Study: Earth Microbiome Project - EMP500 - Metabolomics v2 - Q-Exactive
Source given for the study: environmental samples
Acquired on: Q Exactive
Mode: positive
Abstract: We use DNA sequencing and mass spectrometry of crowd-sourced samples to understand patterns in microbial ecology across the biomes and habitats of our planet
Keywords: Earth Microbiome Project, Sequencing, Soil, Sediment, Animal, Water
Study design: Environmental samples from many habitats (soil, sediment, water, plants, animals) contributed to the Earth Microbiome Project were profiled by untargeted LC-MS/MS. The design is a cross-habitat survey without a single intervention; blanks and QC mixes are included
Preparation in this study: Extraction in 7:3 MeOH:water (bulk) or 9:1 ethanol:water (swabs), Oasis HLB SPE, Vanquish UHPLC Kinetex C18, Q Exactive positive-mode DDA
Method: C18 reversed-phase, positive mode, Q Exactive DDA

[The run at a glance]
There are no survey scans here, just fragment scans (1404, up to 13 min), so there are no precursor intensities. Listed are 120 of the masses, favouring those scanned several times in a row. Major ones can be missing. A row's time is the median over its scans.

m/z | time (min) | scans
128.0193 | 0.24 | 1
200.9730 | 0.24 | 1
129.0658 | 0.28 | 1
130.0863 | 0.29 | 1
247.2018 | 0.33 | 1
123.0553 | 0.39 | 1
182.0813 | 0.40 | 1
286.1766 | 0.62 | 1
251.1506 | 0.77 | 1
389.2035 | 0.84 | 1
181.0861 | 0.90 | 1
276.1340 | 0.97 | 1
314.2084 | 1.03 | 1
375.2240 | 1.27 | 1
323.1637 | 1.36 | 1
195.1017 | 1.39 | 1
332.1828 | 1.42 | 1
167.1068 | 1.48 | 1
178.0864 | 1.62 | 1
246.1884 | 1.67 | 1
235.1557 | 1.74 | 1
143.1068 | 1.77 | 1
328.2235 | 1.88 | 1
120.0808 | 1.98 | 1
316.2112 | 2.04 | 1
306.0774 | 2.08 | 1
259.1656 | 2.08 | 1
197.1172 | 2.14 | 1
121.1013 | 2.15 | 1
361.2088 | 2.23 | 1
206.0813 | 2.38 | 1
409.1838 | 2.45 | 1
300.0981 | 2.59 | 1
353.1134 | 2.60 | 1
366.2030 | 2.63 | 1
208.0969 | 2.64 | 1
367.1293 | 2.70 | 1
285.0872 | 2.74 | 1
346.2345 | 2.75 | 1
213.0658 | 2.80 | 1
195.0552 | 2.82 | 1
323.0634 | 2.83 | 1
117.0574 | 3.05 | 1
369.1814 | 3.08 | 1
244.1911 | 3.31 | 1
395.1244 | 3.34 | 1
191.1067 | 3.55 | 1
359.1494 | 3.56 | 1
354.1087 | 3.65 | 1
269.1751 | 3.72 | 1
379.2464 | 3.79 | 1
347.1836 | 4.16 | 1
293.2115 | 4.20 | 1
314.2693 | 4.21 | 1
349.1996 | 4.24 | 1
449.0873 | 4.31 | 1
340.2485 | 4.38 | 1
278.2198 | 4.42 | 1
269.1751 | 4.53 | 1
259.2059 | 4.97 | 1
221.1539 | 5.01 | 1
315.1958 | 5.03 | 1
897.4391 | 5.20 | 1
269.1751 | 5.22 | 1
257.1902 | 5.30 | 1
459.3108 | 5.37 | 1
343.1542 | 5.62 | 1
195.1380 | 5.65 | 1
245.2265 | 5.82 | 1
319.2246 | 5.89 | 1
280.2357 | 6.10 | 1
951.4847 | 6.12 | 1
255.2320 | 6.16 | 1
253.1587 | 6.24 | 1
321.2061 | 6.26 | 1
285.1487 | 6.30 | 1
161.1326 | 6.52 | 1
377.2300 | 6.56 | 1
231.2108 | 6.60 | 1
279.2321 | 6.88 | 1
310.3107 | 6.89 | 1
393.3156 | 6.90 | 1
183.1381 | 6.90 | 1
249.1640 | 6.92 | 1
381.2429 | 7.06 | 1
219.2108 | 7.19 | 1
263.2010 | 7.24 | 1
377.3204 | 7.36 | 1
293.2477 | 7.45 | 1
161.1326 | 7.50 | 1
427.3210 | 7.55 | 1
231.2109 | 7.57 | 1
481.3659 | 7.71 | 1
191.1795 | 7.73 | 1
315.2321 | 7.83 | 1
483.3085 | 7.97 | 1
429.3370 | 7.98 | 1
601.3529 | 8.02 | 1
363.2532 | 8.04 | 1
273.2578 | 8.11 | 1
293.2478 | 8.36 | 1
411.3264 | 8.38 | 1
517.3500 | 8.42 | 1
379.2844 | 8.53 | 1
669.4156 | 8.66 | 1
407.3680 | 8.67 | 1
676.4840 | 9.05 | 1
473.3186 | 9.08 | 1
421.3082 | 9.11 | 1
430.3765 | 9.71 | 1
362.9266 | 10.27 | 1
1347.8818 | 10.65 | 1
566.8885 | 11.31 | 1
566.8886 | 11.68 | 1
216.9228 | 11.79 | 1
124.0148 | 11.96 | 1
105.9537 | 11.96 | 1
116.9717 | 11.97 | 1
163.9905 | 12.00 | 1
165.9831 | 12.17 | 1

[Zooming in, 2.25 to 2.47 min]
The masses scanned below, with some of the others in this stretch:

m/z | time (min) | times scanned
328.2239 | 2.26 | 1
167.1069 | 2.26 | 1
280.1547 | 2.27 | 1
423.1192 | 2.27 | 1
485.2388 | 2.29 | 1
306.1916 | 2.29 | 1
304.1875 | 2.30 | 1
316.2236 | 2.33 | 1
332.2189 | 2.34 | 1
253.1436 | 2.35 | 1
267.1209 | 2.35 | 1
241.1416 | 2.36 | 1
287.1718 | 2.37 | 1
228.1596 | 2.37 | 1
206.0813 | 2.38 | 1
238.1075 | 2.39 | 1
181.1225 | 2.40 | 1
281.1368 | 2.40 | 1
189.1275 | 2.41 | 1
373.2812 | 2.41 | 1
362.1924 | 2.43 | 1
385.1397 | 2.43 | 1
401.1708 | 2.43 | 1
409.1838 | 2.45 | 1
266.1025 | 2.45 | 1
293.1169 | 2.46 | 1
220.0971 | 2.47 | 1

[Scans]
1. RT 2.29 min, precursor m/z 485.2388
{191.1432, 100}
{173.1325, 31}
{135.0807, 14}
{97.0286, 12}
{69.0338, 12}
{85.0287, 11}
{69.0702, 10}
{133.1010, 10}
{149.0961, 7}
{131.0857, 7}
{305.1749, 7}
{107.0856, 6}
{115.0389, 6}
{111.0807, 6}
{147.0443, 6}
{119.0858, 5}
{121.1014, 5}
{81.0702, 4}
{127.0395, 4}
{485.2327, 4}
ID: Ion formula C24H37O10+; adduct and structure open.
Peak assignments:
- m/z 305.1749 C18H25O4+ (C6H12O6 lost)
- m/z 191.1432 C13H19O+
- m/z 173.1325 C13H17+
- m/z 149.0961 C10H13O+
- m/z 147.0443 C9H7O2+
- m/z 135.0807 C9H11O+
- m/z 131.0857 C10H11+
- m/z 127.0395 C6H7O3+
- m/z 119.0858 C9H11+
- m/z 115.0389 C5H7O3+
- m/z 111.0807 C7H11O+
- m/z 107.0856 C8H11+
- m/z 97.0286 C5H5O2+
- m/z 85.0287 C4H5O2+
- m/z 81.0702 C6H9+
- m/z 69.0702 C5H9+
- m/z 69.0338 C4H5O+

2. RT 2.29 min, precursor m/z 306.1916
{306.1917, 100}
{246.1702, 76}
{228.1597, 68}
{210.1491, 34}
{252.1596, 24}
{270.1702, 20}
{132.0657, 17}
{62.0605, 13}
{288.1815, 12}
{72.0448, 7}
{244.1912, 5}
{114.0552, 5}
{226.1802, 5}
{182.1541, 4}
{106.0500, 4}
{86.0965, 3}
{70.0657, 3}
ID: Ion C14H28NO6+, likely [M+H]+ of C14H27NO6; structure open.
Peak assignments:
- m/z 306.1917 precursor
- m/z 288.1815 C14H26NO5+ (H2O lost)
- m/z 270.1702 C14H24NO4+ (2 H2O lost)
- m/z 252.1596 C14H22NO3+ (3 H2O lost)
- m/z 246.1702 C12H24NO4+ (C2H4O2 lost)
- m/z 244.1912 C13H26NO3+ (CH2O3 lost)
- m/z 228.1597 C12H22NO3+ (C2H6O3 lost)
- m/z 226.1802 C13H24NO2+ (CH4O4 lost)
- m/z 210.1491 C12H20NO2+
- m/z 182.1541 C11H20NO+ (C3H8O5 lost)
- m/z 132.0657 C5H10NO3+ (C9H18O3 lost)
- m/z 114.0552 C5H8NO2+ (C9H20O4 lost)
- m/z 106.0500 C3H8NO3+
- m/z 86.0965 C5H12N+
- m/z 72.0448 C3H6NO+
- m/z 70.0657 C4H8N+
- m/z 62.0605 C2H8NO+

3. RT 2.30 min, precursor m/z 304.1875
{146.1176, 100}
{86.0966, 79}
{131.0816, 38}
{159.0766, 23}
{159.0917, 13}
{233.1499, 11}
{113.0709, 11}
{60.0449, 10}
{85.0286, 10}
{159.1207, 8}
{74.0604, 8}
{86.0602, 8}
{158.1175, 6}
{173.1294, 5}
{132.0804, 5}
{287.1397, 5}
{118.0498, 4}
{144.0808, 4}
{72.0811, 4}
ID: Ion C13H26N3O5+, likely [M+H]+ of C13H25N3O5; structure open.
Peak assignments:
- m/z 233.1499 C10H21N2O4+ (C3H5NO lost)
- m/z 173.1294 C8H17N2O2+ (C5H9NO3 lost)
- m/z 159.0917 C10H11N2+
- m/z 159.0766 C6H11N2O3+ (C7H15NO2 lost)
- m/z 158.1175 C8H16NO2+ (C5H10N2O3 lost)
- m/z 146.1176 C7H16NO2+ (C6H10N2O3 lost)
- m/z 144.0808 C10H10N+
- m/z 132.0804 C9H10N+
- m/z 131.0816 C5H11N2O2+ (C8H15NO3 lost)
- m/z 118.0498 C4H8NO3+ (C9H18N2O2 lost)
- m/z 113.0709 C5H9N2O+ (C8H17NO4 lost)
- m/z 86.0966 C5H12N+
- m/z 86.0602 C4H8NO+
- m/z 85.0286 C4H5O2+
- m/z 74.0604 C3H8NO+
- m/z 72.0811 C4H10N+
- m/z 60.0449 C2H6NO+

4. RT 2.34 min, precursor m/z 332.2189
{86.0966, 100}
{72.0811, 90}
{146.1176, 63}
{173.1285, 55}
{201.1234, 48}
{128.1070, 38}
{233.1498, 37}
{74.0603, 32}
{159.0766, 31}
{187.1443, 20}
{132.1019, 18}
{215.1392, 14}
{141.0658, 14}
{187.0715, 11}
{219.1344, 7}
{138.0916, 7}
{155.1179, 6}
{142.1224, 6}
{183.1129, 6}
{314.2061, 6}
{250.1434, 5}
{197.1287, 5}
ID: Ion C15H30N3O5+, likely [M+H]+ of C15H29N3O5; structure open.
Peak assignments:
- m/z 250.1434 C14H20NO3+
- m/z 233.1498 C10H21N2O4+ (C5H9NO lost)
- m/z 219.1344 C9H19N2O4+ (C6H11NO lost)
- m/z 215.1392 C10H19N2O3+ (C5H11NO2 lost)
- m/z 201.1234 C9H17N2O3+ (C6H13NO2 lost)
- m/z 197.1287 C10H17N2O2+ (C5H13NO3 lost)
- m/z 187.1443 C9H19N2O2+ (C6H11NO3 lost)
- m/z 187.0715 C7H11N2O4+ (C8H19NO lost)
- m/z 183.1129 C9H15N2O2+ (C6H15NO3 lost)
- m/z 173.1285 C8H17N2O2+ (C7H13NO3 lost)
- m/z 159.0766 C6H11N2O3+ (C9H19NO2 lost)
- m/z 155.1179 C8H15N2O+ (C7H15NO4 lost)
- m/z 146.1176 C7H16NO2+ (C8H14N2O3 lost)
- m/z 142.1224 C8H16NO+ (C7H14N2O4 lost)
- m/z 141.0658 C6H9N2O2+ (C9H21NO3 lost)
- m/z 138.0916 C8H12NO+ (C7H18N2O4 lost)
- m/z 132.1019 C6H14NO2+
- m/z 128.1070 C7H14NO+
- m/z 86.0966 C5H12N+
- m/z 74.0603 C3H8NO+
- m/z 72.0811 C4H10N+
Candidates for C15H29N3O5 [M+H]+, with the chance of each:
- Leu-Thr-Val, CC(C)CC(N)C(=O)NC(C(=O)NC(C(=O)O)C(C)C)C(C)O 7%
- Val-Thr-Leu, CC(C)CC(NC(=O)C(NC(=O)C(N)C(C)C)C(C)O)C(=O)O 7%
- other 86%

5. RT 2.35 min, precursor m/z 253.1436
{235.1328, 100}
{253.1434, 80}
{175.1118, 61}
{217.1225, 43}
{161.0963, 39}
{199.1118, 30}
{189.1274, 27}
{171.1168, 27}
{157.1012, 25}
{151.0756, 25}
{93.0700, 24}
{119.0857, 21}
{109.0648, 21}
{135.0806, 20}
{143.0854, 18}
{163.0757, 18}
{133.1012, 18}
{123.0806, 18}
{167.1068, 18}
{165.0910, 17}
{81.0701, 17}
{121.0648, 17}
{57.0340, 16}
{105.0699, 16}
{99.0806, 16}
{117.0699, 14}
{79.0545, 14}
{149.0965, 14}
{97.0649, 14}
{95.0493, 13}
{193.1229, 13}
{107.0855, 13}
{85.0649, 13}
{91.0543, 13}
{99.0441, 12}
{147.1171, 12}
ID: Ion C14H21O4+, likely [M+H]+ of C14H20O4; structure open.
Peak assignments:
- m/z 253.1434 precursor
- m/z 235.1328 C14H19O3+ (H2O lost)
- m/z 217.1225 C14H17O2+ (2 H2O lost)
- m/z 199.1118 C14H15O+ (3 H2O lost)
- m/z 193.1229 C12H17O2+ (C2H4O2 lost)
- m/z 189.1274 C13H17O+ (CH2O2 + H2O lost)
- m/z 175.1118 C12H15O+ (C2H6O3 lost)
- m/z 171.1168 C13H15+
- m/z 167.1068 C10H15O2+ (C4H6O2 lost)
- m/z 165.0910 C10H13O2+ (C4H8O2 lost)
- m/z 163.0757 C10H11O2+ (C4H10O2 lost)
- m/z 161.0963 C11H13O+ (C3H8O3 lost)
- m/z 157.1012 C12H13+
- m/z 151.0756 C9H11O2+ (C5H10O2 lost)
- m/z 149.0965 C10H13O+ (C4H8O3 lost)
- m/z 147.1171 C11H15+ (C3H6O4 lost)
- m/z 143.0854 C11H11+
- m/z 135.0806 C9H11O+ (C5H10O3 lost)
- m/z 123.0806 C8H11O+ (C6H10O3 lost)
- m/z 121.0648 C8H9O+ (C6H12O3 lost)
- m/z 119.0857 C9H11+ (C5H10O4 lost)
- m/z 117.0699 C9H9+ (C5H12O4 lost)
- m/z 109.0648 C7H9O+ (C7H12O3 lost)
- m/z 107.0855 C8H11+ (C6H10O4 lost)
- m/z 105.0699 C8H9+ (C6H12O4 lost)
- m/z 99.0806 C6H11O+ (C8H10O3 lost)
- m/z 99.0441 C5H7O2+ (C9H14O2 lost)
- m/z 97.0649 C6H9O+ (C8H12O3 lost)
- m/z 95.0493 C6H7O+ (C8H14O3 lost)
- m/z 93.0700 C7H9+ (C7H12O4 lost)
- m/z 91.0543 C7H7+ (C7H14O4 lost)
- m/z 85.0649 C5H9O+ (C9H12O3 lost)
- m/z 81.0701 C6H9+ (C8H12O4 lost)
- m/z 79.0545 C6H7+ (C8H14O4 lost)
- m/z 57.0340 C3H5O+ (C11H16O3 lost)

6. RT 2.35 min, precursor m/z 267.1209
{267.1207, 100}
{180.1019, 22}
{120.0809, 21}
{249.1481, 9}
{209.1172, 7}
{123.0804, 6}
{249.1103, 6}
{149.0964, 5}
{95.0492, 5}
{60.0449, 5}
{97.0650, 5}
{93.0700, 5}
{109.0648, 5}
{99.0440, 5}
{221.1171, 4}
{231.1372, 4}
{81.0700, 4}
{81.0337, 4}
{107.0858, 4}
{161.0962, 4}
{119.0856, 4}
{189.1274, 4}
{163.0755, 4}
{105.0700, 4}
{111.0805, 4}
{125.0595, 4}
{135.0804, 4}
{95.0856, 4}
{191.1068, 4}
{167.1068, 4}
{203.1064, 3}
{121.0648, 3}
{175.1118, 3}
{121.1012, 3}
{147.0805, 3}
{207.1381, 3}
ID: Neutral losses: H2O to 249.1103. Low-mass fragments fit 167.1068 C10H15O2+, 135.0804 C9H11O+, 125.0595 C7H9O2+, 123.0804 C8H11O+, 121.0648 C8H9O+, 120.0809 C8H10N+, 119.0856 C9H11+, 111.0805 C7H11O+, 109.0648 C7H9O+, 107.0858 C8H11+, 105.0700 C8H9+, 99.0440 C5H7O2+, 97.0650 C6H9O+, 95.0856 C7H11+, 95.0492 C6H7O+, 93.0700 C7H9+, 81.0700 C6H9+, 81.0337 C5H5O+, 60.0449 C2H6NO+. No formula scored well. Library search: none.

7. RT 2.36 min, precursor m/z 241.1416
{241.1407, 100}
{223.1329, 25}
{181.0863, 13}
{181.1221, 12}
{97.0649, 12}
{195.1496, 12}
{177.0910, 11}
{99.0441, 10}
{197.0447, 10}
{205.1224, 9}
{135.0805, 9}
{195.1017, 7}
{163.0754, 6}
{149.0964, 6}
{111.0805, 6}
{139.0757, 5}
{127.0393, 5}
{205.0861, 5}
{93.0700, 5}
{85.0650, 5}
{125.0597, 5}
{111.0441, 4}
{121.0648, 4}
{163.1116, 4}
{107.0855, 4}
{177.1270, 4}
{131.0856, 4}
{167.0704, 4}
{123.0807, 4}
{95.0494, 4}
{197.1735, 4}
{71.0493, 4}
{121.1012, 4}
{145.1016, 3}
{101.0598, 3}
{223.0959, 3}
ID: Low-mass fragments fit 167.0704 C9H11O3+, 163.1116 C11H15O+, 135.0805 C9H11O+, 125.0597 C7H9O2+, 121.0648 C8H9O+, 111.0805 C7H11O+, 111.0441 C6H7O2+, 107.0855 C8H11+, 101.0598 C5H9O2+, 99.0441 C5H7O2+, 97.0649 C6H9O+, 85.0650 C5H9O+, 71.0493 C4H7O+. No formula scored well. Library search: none.

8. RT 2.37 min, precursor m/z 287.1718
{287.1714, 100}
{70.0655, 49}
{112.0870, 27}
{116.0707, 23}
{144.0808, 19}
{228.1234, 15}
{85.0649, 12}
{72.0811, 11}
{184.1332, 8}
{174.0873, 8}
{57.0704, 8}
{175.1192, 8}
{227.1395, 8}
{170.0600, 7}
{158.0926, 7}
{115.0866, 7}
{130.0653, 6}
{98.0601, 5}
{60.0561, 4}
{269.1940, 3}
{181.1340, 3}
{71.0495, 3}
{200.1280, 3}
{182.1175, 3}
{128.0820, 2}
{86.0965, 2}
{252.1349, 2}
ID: Level 3: related to the [M+H]+ ion of Arg-C6:0, CCCCCC(=O)NC(CCCN=C(N)N)C(=O)O, with +O -H2 (+13.9793 Da). (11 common, 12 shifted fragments) That gives C12H22N4O4 ([M+H]+). The scaffold is a hypothesis.
Peak assignments:
- m/z 287.1714 precursor
- m/z 228.1234 C11H18NO4+ (CH5N3 lost)
- m/z 227.1395 C11H19N2O3+ (CH4N2O lost)
- m/z 184.1332 C10H18NO2+ (C2H5N3O2 lost)
- m/z 182.1175 C10H16NO2+ (C2H7N3O2 lost)
- m/z 181.1340 C10H17N2O+ (C2H6N2O3 lost)
- m/z 175.1192 C6H15N4O2+ (C6H8O2 lost)
- m/z 158.0926 C6H12N3O2+ (C6H11NO2 lost)
- m/z 144.0808 C10H10N+
- m/z 128.0820 C5H10N3O+ (C7H13NO3 lost)
- m/z 116.0707 C5H10NO2+ (C7H13N3O2 lost)
- m/z 115.0866 C5H11N2O+ (C7H12N2O3 lost)
- m/z 112.0870 C5H10N3+ (C7H13NO4 lost)
- m/z 98.0601 C5H8NO+ (C7H15N3O3 lost)
- m/z 85.0649 C5H9O+
- m/z 72.0811 C4H10N+
- m/z 71.0495 C4H7O+
- m/z 70.0655 C4H8N+

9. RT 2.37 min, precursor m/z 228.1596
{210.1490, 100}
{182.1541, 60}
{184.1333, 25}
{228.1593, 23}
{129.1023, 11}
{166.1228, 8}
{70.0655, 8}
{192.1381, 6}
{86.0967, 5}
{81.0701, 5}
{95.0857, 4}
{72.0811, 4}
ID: Ion formula C12H22NO3+; adduct and structure open.
Peak assignments:
- m/z 228.1593 precursor
- m/z 210.1490 C12H20NO2+ (H2O lost)
- m/z 192.1381 C12H18NO+ (2 H2O lost)
- m/z 184.1333 C10H18NO2+ (C2H4O lost)
- m/z 182.1541 C11H20NO+ (CH2O2 lost)
- m/z 166.1228 C10H16NO+ (C2H6O2 lost)
- m/z 95.0857 C7H11+ (C5H11NO3 lost)
- m/z 86.0967 C5H12N+ (C7H10O3 lost)
- m/z 81.0701 C6H9+ (C6H13NO3 lost)
- m/z 72.0811 C4H10N+ (C8H12O3 lost)
- m/z 70.0655 C4H8N+ (C8H14O3 lost)

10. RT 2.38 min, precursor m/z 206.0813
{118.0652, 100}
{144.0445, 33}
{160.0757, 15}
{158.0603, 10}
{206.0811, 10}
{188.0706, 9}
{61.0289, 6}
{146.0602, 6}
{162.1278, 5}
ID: [M+H]+ of C11H11NO3; best candidate, uncertain: 1-(3-indolyl)-2R,3-dihydroxypropan-1-one, O=C(c1c[nH]c2ccccc12)C(O)CO. Class: Indoles and derivatives.
Peak assignments:
- m/z 206.0811 precursor
- m/z 188.0706 C11H10NO2+ (H2O lost)
- m/z 160.0757 C10H10NO+ (CH2O2 lost)
- m/z 158.0603 C10H8NO+ (CH4O2 lost)
- m/z 146.0602 C9H8NO+ (C2H4O2 lost)
- m/z 144.0445 C9H6NO+ (C2H6O2 lost)
- m/z 118.0652 C8H8N+ (C3H4O3 lost)
- m/z 61.0289 C2H5O2+ (C9H7NO lost)
Candidates for C11H11NO3 [M+H]+, with the chance of each:
- 1-(3-indolyl)-2R,3-dihydroxypropan-1-one, O=C(c1c[nH]c2ccccc12)C(O)CO 70%
- other 30%

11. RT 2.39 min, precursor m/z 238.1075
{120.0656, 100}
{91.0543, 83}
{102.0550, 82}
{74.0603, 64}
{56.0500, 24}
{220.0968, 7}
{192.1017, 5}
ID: C12H15NO4, [M+H]+, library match (level 2). SMILES C(=O)(O)C(NC(=O)Cc1ccccc1)C(C)O.
Peak assignments:
- m/z 220.0968 C12H14NO3+ (H2O lost)
- m/z 192.1017 C11H14NO2+ (CH2O2 lost)
- m/z 120.0656 C4H10NO3+ (C8H6O lost)
- m/z 102.0550 C4H8NO2+ (C8H8O2 lost)
- m/z 91.0543 C7H7+ benzyl/tropylium
- m/z 74.0603 C3H8NO+ (C9H8O3 lost)
- m/z 56.0500 C3H6N+ (C9H10O4 lost)

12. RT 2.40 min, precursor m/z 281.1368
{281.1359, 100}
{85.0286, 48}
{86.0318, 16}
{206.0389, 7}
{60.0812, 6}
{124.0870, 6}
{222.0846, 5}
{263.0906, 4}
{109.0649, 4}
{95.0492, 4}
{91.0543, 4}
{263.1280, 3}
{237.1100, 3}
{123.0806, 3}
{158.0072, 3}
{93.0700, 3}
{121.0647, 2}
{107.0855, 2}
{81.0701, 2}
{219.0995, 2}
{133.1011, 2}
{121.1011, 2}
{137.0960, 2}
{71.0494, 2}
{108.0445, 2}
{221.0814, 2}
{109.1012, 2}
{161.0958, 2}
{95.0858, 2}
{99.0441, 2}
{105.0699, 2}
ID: Ion C13H22NaO5+, likely [M+Na]+ of C13H22O5; structure open. A better scan would help confirm this.
Peak assignments:
- m/z 281.1359 precursor
- m/z 237.1100 C11H18NaO4+ (C2H4O lost)
- m/z 219.0995 C11H16NaO3+ (C2H6O2 lost)
- m/z 161.0958 C11H13O+
- m/z 137.0960 C9H13O+ (C4H9NaO4 lost)
- m/z 123.0806 C8H11O+ (C5H11NaO4 lost)
- m/z 121.0647 C8H9O+
- m/z 109.1012 C8H13+ (C5H9NaO5 lost)
- m/z 109.0649 C7H9O+ (C6H13NaO4 lost)
- m/z 107.0855 C8H11+ (C5H11NaO5 lost)
- m/z 105.0699 C8H9+
- m/z 99.0441 C5H7O2+ (C8H15NaO3 lost)
- m/z 95.0858 C7H11+ (C6H11NaO5 lost)
- m/z 95.0492 C6H7O+ (C7H15NaO4 lost)
- m/z 93.0700 C7H9+ (C6H13NaO5 lost)
- m/z 91.0543 C7H7+
- m/z 85.0286 C4H5O2+ (C9H17NaO3 lost)
- m/z 81.0701 C6H9+
- m/z 71.0494 C4H7O+

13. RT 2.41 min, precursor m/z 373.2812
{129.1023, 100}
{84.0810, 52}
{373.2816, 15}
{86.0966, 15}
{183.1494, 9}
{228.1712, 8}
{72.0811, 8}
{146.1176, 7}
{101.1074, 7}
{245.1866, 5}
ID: [M+H]+ of C18H36N4O4; a weak lead is Lys-Ile-Leu, CCC(C)C(NC(=O)C(N)CCCCN)C(=O)NC(CC(C)C)C(=O)O or something close to it.
Peak assignments:
- m/z 373.2816 precursor
- m/z 245.1866 C12H25N2O3+ (C6H12N2O lost)
- m/z 228.1712 C11H22N3O2+ (C7H15NO2 lost)
- m/z 183.1494 C10H19N2O+ (C8H18N2O3 lost)
- m/z 146.1176 C7H16NO2+
- m/z 129.1023 C6H13N2O+
- m/z 101.1074 C5H13N2+
- m/z 86.0966 C5H12N+
- m/z 84.0810 C5H10N+
- m/z 72.0811 C4H10N+

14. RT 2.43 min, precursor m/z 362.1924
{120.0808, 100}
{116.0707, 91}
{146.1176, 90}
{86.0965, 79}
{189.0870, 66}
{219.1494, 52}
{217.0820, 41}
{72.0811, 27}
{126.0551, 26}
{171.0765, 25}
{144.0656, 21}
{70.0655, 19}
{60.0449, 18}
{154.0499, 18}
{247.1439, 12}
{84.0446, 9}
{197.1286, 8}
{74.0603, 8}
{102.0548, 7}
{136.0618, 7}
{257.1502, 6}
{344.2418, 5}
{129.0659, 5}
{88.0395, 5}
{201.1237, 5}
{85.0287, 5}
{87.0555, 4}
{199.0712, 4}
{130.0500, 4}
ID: Ion C15H28N3O7+, likely [M+H]+ of C15H27N3O7; structure open.
Peak assignments:
- m/z 257.1502 C12H21N2O4+ (C3H7NO3 lost)
- m/z 247.1439 C14H19N2O2+
- m/z 219.1494 C13H19N2O+
- m/z 217.0820 C8H13N2O5+ (C7H15NO2 lost)
- m/z 201.1237 C9H17N2O3+ (C6H11NO4 lost)
- m/z 199.0712 C8H11N2O4+ (C7H17NO3 lost)
- m/z 197.1286 C10H17N2O2+ (C5H11NO5 lost)
- m/z 189.0870 C7H13N2O4+ (C8H15NO3 lost)
- m/z 171.0765 C7H11N2O3+ (C8H17NO4 lost)
- m/z 154.0499 C7H8NO3+
- m/z 146.1176 C7H16NO2+
- m/z 144.0656 C6H10NO3+
- m/z 130.0500 C5H8NO3+
- m/z 129.0659 C5H9N2O2+
- m/z 126.0551 C6H8NO2+
- m/z 120.0808 C8H10N+
- m/z 116.0707 C5H10NO2+
- m/z 102.0548 C4H8NO2+
- m/z 88.0395 C3H6NO2+
- m/z 87.0555 C3H7N2O+
- m/z 86.0965 C5H12N+
- m/z 85.0287 C4H5O2+
- m/z 84.0446 C4H6NO+
- m/z 74.0603 C3H8NO+
- m/z 72.0811 C4H10N+
- m/z 70.0655 C4H8N+
- m/z 60.0449 C2H6NO+

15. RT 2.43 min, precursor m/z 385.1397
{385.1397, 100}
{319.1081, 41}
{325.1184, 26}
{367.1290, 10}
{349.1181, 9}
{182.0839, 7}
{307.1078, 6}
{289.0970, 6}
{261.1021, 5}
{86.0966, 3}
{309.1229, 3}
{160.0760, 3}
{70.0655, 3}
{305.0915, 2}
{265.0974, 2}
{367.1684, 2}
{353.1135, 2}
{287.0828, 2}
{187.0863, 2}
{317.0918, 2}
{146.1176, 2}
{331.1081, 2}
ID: Ion C20H21N2O6+, likely [M+H]+ of C20H20N2O6; structure open.
Peak assignments:
- m/z 385.1397 precursor
- m/z 367.1290 C20H19N2O5+ (H2O lost)
- m/z 353.1135 C19H17N2O5+ (CH4O lost)
- m/z 349.1181 C20H17N2O4+ (2 H2O lost)
- m/z 331.1081 C20H15N2O3+ (3 H2O lost)
- m/z 325.1184 C18H17N2O4+ (C2H4O2 lost)
- m/z 319.1081 C19H15N2O3+
- m/z 317.0918 C19H13N2O3+
- m/z 309.1229 C18H17N2O3+ (C2H4O3 lost)
- m/z 307.1078 C18H15N2O3+ (C2H6O3 lost)
- m/z 305.0915 C18H13N2O3+
- m/z 289.0970 C18H13N2O2+
- m/z 265.0974 C16H13N2O2+ (C4H8O4 lost)
- m/z 261.1021 C17H13N2O+ (C3H8O5 lost)
- m/z 187.0863 C11H11N2O+ (C9H10O5 lost)
- m/z 182.0839 C12H10N2+•
- m/z 160.0760 C10H10NO+
- m/z 86.0966 C5H12N+
- m/z 70.0655 C4H8N+

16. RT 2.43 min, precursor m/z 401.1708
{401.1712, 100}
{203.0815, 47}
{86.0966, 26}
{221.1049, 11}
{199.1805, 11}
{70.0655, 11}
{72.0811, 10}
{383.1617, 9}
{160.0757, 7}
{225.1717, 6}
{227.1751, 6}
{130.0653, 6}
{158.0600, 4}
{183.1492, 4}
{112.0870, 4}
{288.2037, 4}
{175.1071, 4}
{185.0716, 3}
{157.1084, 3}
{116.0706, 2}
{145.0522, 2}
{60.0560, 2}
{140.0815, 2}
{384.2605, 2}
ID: Ion C21H25N2O6+, likely [M+H]+ of C21H24N2O6; structure open.
Peak assignments:
- m/z 401.1712 precursor
- m/z 221.1049 C12H15NO3+•
- m/z 203.0815 C11H11N2O2+ (C10H14O4 lost)
- m/z 185.0716 C11H9N2O+
- m/z 183.1492 C10H19N2O+
- m/z 175.1071 C7H15N2O3+
- m/z 160.0757 C10H10NO+
- m/z 158.0600 C10H8NO+
- m/z 130.0653 C9H8N+
- m/z 116.0706 C5H10NO2+
- m/z 86.0966 C5H12N+
- m/z 72.0811 C4H10N+
- m/z 70.0655 C4H8N+

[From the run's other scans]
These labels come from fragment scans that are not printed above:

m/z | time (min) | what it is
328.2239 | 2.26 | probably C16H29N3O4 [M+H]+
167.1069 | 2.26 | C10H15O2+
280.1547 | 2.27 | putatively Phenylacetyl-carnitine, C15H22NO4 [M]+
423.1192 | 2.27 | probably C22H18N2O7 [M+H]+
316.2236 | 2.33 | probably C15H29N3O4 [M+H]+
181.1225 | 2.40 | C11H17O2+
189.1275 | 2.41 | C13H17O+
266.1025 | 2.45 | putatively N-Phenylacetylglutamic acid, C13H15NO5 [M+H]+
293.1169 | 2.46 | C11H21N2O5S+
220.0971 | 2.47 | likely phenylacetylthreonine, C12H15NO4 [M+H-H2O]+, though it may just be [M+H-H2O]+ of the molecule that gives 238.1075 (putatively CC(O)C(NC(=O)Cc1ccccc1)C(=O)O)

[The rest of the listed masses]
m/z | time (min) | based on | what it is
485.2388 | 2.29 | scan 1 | C24H37O10+
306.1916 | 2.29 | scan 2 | probably C14H27NO6 [M+H]+
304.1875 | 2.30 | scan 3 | probably C13H25N3O5 [M+H]+
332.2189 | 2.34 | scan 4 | probably C15H29N3O5 [M+H]+
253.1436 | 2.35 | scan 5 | probably C14H20O4 [M+H]+
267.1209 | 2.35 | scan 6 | no label
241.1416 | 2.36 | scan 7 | no label
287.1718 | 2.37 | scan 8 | probably C12H22N4O4 [M+H]+
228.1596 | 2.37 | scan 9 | C12H22NO3+
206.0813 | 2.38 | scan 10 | tentatively 1-(3-indolyl)-2R,3-dihydroxypropan-1-one, C11H11NO3 [M+H]+
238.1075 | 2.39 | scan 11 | putatively CC(O)C(NC(=O)Cc1ccccc1)C(=O)O, C12H15NO4 [M+H]+
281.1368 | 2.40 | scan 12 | probably C13H22O5 [M+Na]+
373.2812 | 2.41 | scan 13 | tentatively Lys-Ile-Leu or an isomer, C18H36N4O4 [M+H]+
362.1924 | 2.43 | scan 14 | probably C15H27N3O7 [M+H]+
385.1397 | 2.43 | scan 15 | probably C20H20N2O6 [M+H]+
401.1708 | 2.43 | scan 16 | probably C21H24N2O6 [M+H]+
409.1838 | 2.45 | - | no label